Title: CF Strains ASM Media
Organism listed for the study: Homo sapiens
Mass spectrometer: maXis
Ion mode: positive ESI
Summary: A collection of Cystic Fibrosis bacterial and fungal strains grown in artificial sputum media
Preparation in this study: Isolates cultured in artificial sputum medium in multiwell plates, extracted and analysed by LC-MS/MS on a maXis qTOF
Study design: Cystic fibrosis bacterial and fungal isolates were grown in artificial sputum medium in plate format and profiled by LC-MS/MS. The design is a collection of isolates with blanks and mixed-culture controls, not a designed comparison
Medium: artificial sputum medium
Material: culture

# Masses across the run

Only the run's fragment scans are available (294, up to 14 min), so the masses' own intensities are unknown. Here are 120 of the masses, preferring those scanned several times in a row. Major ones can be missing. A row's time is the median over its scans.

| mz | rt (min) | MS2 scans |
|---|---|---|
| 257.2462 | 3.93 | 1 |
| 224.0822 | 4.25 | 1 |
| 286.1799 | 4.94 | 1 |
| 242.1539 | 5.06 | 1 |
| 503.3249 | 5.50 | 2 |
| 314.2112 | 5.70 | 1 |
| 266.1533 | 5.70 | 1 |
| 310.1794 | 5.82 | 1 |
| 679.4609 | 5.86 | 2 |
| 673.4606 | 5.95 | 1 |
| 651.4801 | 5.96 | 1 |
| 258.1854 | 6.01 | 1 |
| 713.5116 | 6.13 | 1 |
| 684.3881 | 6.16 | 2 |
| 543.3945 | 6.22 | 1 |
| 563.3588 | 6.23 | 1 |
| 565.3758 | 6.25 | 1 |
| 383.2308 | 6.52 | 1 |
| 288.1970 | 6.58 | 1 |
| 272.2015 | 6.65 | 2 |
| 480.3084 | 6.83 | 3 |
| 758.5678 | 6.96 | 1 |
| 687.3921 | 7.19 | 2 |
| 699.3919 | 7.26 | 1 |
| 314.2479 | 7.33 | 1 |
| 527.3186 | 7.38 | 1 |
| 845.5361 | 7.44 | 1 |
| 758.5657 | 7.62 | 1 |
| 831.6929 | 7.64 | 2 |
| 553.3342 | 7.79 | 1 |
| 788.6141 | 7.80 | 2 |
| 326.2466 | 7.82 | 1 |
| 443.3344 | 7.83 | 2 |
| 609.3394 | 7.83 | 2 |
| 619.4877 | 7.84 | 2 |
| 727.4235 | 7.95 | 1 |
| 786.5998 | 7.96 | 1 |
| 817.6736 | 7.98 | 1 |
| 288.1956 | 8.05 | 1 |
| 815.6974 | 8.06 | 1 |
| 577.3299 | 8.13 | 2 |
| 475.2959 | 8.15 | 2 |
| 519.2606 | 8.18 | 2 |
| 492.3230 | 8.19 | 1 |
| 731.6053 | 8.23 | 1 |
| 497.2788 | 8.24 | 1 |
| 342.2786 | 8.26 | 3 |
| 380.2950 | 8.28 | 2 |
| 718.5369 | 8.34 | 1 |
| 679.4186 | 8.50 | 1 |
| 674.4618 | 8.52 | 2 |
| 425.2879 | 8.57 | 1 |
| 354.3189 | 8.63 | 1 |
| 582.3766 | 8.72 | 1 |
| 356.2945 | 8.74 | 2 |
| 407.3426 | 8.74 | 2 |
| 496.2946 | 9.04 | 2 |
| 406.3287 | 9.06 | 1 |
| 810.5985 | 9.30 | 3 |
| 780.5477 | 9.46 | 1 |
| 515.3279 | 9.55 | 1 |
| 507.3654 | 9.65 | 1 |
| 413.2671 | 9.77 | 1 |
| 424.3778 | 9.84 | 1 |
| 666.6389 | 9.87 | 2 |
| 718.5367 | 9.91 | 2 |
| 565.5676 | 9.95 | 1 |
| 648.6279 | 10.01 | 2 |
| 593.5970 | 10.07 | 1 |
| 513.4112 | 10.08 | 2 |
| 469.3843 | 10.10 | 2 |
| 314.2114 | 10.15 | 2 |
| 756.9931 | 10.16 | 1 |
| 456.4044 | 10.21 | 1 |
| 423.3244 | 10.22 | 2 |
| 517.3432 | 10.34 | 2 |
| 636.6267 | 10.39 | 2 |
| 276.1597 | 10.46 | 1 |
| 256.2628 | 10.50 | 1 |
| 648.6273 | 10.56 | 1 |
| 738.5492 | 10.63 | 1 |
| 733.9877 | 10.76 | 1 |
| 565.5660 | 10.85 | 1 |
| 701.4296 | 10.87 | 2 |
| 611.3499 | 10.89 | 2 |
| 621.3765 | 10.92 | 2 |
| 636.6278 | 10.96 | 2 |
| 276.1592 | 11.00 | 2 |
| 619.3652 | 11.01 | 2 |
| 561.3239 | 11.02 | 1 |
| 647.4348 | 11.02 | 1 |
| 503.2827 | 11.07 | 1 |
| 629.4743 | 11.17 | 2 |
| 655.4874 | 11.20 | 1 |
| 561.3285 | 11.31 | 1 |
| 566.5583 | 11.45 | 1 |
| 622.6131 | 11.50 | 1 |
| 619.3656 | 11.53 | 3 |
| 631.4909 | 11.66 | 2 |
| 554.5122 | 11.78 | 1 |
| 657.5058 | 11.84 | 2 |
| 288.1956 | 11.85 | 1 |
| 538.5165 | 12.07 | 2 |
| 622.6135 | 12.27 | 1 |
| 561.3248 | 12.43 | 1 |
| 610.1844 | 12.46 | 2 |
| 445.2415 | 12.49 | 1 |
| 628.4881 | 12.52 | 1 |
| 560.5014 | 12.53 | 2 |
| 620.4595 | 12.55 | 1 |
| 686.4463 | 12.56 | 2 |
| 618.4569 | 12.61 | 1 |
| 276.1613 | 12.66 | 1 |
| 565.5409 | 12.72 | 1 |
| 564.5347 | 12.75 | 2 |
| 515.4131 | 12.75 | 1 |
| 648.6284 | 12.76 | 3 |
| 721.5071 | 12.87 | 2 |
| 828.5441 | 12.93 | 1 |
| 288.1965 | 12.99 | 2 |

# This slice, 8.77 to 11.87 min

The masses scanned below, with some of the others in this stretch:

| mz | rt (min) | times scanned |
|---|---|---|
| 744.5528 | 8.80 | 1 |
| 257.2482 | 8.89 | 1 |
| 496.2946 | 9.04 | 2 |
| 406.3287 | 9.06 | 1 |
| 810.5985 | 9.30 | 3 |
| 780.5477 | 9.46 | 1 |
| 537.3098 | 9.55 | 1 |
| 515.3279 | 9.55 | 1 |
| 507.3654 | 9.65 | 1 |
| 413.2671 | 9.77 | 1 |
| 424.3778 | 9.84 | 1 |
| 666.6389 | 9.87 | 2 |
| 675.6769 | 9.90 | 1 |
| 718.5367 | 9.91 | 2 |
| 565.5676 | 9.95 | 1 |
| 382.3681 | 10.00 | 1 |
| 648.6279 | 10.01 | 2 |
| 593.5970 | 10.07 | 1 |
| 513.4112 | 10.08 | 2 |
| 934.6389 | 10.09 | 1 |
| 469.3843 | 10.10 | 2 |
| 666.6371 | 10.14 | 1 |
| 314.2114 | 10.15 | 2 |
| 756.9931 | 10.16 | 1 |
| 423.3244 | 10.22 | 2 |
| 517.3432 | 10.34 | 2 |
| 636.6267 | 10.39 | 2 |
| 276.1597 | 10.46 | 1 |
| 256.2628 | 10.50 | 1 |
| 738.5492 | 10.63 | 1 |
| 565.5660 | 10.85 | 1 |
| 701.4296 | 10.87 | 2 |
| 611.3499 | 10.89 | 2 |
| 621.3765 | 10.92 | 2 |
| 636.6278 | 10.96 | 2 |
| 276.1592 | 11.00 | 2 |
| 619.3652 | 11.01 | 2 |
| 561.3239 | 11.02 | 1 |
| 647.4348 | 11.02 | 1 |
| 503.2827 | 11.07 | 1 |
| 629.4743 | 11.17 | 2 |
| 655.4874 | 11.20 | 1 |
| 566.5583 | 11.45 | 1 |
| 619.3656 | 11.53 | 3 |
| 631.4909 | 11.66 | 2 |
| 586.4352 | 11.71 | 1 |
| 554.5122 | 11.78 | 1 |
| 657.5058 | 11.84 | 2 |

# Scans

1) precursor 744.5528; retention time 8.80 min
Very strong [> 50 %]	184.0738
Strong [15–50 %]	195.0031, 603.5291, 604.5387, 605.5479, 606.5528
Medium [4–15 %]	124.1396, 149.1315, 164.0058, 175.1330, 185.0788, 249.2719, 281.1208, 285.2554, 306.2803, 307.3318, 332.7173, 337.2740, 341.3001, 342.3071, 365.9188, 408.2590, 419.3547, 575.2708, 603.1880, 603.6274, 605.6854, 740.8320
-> Fragment formulas: 605.5479 C39H73O4+, 604.5387 C35H75NO4P+, 306.2803 C20H36NO+, 285.2554 C21H33+, 184.0738 C5H15NO4P+, 149.1315 C11H17+. Tentative composition C41H79NO8P+. Likely class: Glycerophospholipids.

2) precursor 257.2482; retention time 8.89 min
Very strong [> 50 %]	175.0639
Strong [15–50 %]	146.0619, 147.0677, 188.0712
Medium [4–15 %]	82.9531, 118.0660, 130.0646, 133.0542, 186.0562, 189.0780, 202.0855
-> Tentative composition C16H33O2+. A better scan would help confirm this. Much of the strong signal is not assigned to this ion.

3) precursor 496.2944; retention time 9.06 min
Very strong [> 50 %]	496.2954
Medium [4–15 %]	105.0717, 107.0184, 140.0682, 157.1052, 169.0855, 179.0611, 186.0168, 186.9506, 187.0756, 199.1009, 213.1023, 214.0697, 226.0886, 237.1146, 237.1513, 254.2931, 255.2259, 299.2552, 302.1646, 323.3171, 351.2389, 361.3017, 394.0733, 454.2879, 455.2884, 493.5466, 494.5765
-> Tentative composition C28H44NNaO3P+. This ion alone may not settle the call.

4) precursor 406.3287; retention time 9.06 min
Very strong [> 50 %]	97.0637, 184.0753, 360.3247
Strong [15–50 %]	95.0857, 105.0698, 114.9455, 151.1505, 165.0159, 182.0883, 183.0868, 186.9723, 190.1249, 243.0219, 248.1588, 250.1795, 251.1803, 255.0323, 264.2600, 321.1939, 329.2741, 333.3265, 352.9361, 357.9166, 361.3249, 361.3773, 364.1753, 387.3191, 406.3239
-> Candidate ion formulas, none certain: C25H44NO3+ 0.24; C20H44N3O5+ 0.20. Mass differences fit CH2O2 to 360.3247. Low-mass fragments fit 105.0698 C8H9+, 95.0857 C7H11+.

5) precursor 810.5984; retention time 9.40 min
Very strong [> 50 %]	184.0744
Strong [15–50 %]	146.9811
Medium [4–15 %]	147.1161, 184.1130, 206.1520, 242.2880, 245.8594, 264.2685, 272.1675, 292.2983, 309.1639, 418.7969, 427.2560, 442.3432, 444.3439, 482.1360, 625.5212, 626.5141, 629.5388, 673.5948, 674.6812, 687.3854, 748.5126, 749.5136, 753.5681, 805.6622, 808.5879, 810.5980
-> Peaks explained: 292.2983 C20H38N+, 264.2685 C18H34N+, 184.1130 C13H14N+. Likely the lipid PC 38:4 (C46H84NO8P, [M+H]+).

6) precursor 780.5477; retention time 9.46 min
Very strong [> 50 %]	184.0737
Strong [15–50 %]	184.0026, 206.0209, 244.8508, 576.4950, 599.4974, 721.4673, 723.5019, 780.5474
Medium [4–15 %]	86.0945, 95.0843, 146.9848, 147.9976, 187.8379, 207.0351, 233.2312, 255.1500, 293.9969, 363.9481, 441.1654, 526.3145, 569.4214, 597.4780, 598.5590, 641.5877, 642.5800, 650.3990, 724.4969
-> Tentative composition C44H79NO8P+. A better scan would help confirm this.

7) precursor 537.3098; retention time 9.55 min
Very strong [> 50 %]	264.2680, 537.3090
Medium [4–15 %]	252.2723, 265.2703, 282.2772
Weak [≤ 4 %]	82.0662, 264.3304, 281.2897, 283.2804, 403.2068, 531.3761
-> Tentative composition C33H42N2NaO3+. This ion alone may not settle the call.

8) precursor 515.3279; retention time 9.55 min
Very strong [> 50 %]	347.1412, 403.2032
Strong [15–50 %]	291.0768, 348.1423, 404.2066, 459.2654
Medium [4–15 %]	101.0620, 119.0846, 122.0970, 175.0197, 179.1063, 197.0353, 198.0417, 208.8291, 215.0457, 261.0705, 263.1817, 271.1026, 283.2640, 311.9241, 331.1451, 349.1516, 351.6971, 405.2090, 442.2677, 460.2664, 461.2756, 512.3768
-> Peaks explained: 459.2654 C27H40O4P+, 403.2032 C23H32O4P+, 347.1412 C19H24O4P+, 291.0768 C15H16O4P+. Likely formula C31H47O4P ([M+H]+, ion C31H48O4P+).
Possible structures for C31H47O4P [M+H]+ (probability): 0.06 CC(=O)CP(=O)(Oc1ccc(C(C)(C)C)cc1C(C)(C)C)Oc1ccc(C(C)(C)C)cc1C(C)(C)C (in silico); 0.06 CC(C)(C)c1cc2c(c(C(C)(C)C)c1)OP(=O)(O)Oc1c(cc(C(C)(C)C)cc1C(C)(C)C)CCC2; 0.88 something else

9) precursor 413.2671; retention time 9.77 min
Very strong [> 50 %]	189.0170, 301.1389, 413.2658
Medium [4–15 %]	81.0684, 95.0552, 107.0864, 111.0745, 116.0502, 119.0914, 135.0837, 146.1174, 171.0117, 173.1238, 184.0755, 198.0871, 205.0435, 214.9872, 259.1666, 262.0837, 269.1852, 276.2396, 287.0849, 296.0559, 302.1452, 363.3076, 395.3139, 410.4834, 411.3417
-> Peaks explained: 301.1389 C16H22NaO4+, 259.1666 C15H24NaO2+, 107.0864 C8H11+. Tentatively Dioctyl Phthalate, CCCCCCCCOC(=O)c1ccccc1C(=O)OCCCCCCCC or a related isomer (C24H38O4, [M+Na]+). Likely class: Benzene and substituted derivatives.

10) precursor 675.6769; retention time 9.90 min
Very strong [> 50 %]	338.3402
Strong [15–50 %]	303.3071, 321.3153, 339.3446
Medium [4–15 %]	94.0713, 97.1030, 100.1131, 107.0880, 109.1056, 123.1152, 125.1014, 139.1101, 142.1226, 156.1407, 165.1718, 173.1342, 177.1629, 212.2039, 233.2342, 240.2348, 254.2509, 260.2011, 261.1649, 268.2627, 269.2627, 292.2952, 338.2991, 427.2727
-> The ion is C44H87N2O2+. A better scan would help confirm this.

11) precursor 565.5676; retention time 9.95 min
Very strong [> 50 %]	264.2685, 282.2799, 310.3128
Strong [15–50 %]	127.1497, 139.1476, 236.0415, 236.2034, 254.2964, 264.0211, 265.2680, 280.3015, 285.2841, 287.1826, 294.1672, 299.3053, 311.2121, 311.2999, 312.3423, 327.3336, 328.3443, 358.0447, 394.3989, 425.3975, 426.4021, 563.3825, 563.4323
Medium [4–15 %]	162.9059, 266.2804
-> Tentative composition C36H73N2O2+. A better scan would help confirm this. Much of the strong signal is not assigned to this ion.

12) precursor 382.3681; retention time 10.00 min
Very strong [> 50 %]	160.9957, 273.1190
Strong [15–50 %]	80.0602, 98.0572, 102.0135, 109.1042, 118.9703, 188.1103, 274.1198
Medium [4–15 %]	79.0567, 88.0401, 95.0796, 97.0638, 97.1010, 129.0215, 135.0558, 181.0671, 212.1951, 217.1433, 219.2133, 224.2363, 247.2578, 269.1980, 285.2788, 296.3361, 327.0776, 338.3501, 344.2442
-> Assigned ions: 285.2788 C18H37O2+, 224.2363 C15H30N+, 97.0638 C6H9O+, 88.0401 C3H6NO2+. Tentative composition C24H48NO2+. Much of the strong signal is not assigned to this ion.

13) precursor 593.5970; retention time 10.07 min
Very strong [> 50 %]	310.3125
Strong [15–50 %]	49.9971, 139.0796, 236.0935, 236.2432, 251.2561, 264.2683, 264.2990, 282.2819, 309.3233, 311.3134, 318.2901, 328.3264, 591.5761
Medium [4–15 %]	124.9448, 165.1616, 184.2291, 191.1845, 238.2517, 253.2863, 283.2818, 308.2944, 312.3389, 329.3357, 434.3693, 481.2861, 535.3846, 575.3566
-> Peaks explained: 310.3125 C20H40NO+, 308.2944 C20H38NO+, 264.2683 C18H34N+. Tentative composition C38H77N2O2+. Much of the strong signal is not assigned to this ion.

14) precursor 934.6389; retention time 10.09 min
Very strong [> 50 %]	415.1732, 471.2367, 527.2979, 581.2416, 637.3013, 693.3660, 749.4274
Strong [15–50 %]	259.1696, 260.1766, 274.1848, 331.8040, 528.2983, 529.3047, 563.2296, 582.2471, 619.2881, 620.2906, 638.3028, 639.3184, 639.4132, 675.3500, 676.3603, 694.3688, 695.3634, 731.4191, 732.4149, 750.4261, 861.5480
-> Tentative composition C56H88NO10+. This ion alone may not settle the call.

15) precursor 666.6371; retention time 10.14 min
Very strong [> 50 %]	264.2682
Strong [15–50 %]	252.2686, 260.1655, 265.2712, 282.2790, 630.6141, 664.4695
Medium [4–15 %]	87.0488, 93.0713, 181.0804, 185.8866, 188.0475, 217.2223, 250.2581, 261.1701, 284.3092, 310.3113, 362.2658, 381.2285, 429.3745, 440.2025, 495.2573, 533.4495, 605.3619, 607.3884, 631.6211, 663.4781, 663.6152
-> Fragments: 630.6141 C42H80NO2+, 282.2790 C18H36NO+, 264.2682 C18H34N+, 252.2686 C17H34N+. Likely the lipid Cer 42:1;O3 (C42H83NO4, [M+H]+).

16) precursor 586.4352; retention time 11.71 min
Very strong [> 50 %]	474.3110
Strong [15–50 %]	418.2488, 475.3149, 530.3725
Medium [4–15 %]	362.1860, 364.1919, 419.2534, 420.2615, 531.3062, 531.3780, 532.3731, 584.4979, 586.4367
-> Tentative composition C38H56N3O2+. A better scan would help confirm this.

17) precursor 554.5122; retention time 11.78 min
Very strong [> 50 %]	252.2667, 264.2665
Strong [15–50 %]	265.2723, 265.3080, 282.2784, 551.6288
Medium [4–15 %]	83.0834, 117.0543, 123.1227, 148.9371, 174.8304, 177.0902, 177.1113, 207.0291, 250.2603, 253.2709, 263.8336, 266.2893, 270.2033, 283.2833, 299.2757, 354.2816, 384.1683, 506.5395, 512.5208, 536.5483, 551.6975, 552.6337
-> Assigned ions: 282.2784 C18H36NO+, 264.2665 C18H34N+, 252.2667 C17H34N+, 117.0543 C5H9O3+. Likely the lipid Cer 34:1;O3 (C34H67NO4, [M+H]+).

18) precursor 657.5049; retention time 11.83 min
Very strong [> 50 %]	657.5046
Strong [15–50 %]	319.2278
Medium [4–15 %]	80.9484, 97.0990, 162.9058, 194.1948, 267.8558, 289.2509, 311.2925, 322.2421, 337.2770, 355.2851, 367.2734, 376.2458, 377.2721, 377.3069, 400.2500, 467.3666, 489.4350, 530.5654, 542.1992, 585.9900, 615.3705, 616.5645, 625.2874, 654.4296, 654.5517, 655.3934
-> Tentative composition C39H70NaO6+. A better scan would help confirm this.

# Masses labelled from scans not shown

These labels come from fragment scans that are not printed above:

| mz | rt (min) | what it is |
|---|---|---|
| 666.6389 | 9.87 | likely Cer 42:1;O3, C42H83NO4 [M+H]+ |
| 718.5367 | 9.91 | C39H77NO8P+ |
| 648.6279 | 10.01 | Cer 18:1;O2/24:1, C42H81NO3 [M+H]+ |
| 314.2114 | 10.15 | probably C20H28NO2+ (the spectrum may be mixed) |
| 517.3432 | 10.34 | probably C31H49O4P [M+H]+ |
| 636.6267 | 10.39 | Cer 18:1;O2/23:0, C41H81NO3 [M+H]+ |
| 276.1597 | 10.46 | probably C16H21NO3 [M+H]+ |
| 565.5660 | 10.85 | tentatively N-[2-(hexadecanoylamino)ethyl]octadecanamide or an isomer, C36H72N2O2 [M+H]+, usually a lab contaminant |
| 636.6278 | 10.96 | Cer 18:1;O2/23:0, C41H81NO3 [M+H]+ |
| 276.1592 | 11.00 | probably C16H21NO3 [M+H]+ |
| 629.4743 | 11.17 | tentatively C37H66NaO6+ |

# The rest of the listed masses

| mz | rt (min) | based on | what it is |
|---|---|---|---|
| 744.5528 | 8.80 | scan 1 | tentatively C41H79NO8P+ |
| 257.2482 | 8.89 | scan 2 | tentatively C16H33O2+ (the spectrum may be mixed) |
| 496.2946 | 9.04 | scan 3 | tentatively C28H44NNaO3P+ |
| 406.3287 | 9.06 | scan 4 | not assigned |
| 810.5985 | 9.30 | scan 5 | likely PC 38:4, C46H84NO8P [M+H]+ |
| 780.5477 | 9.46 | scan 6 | tentatively C44H79NO8P+ |
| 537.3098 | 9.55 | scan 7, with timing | tentatively C33H42N2NaO3+, though it may just be [M+Na]+ of the molecule that gives 515.3279 (C31H47O4P) |
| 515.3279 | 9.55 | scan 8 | probably C31H47O4P [M+H]+ |
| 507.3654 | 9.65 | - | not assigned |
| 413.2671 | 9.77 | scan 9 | tentatively Dioctyl Phthalate or an isomer, C24H38O4 [M+Na]+, usually a lab contaminant |
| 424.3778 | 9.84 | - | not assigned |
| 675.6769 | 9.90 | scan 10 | probably C44H87N2O2+ |
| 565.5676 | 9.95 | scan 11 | tentatively C36H73N2O2+ (the spectrum may be mixed) |
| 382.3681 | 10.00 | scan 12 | tentatively C24H48NO2+ (the spectrum may be mixed) |
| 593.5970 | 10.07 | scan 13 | tentatively C38H77N2O2+ (the spectrum may be mixed) |
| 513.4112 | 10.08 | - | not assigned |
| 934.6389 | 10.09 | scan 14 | tentatively C56H88NO10+ |
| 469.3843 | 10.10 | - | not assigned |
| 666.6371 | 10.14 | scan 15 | likely Cer 42:1;O3, C42H83NO4 [M+H]+ |
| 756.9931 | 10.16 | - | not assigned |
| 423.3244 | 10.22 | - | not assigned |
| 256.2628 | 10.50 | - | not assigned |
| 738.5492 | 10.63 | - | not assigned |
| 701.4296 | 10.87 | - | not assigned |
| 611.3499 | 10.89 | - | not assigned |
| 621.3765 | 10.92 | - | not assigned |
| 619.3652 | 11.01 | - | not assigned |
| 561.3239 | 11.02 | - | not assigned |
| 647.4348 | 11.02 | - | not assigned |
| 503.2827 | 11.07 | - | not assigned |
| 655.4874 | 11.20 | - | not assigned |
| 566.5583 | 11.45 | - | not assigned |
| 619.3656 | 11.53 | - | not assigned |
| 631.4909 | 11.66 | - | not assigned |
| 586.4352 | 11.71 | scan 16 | tentatively C38H56N3O2+ |
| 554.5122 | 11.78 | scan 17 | likely Cer 34:1;O3, C34H67NO4 [M+H]+ |
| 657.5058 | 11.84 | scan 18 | tentatively C39H70NaO6+ |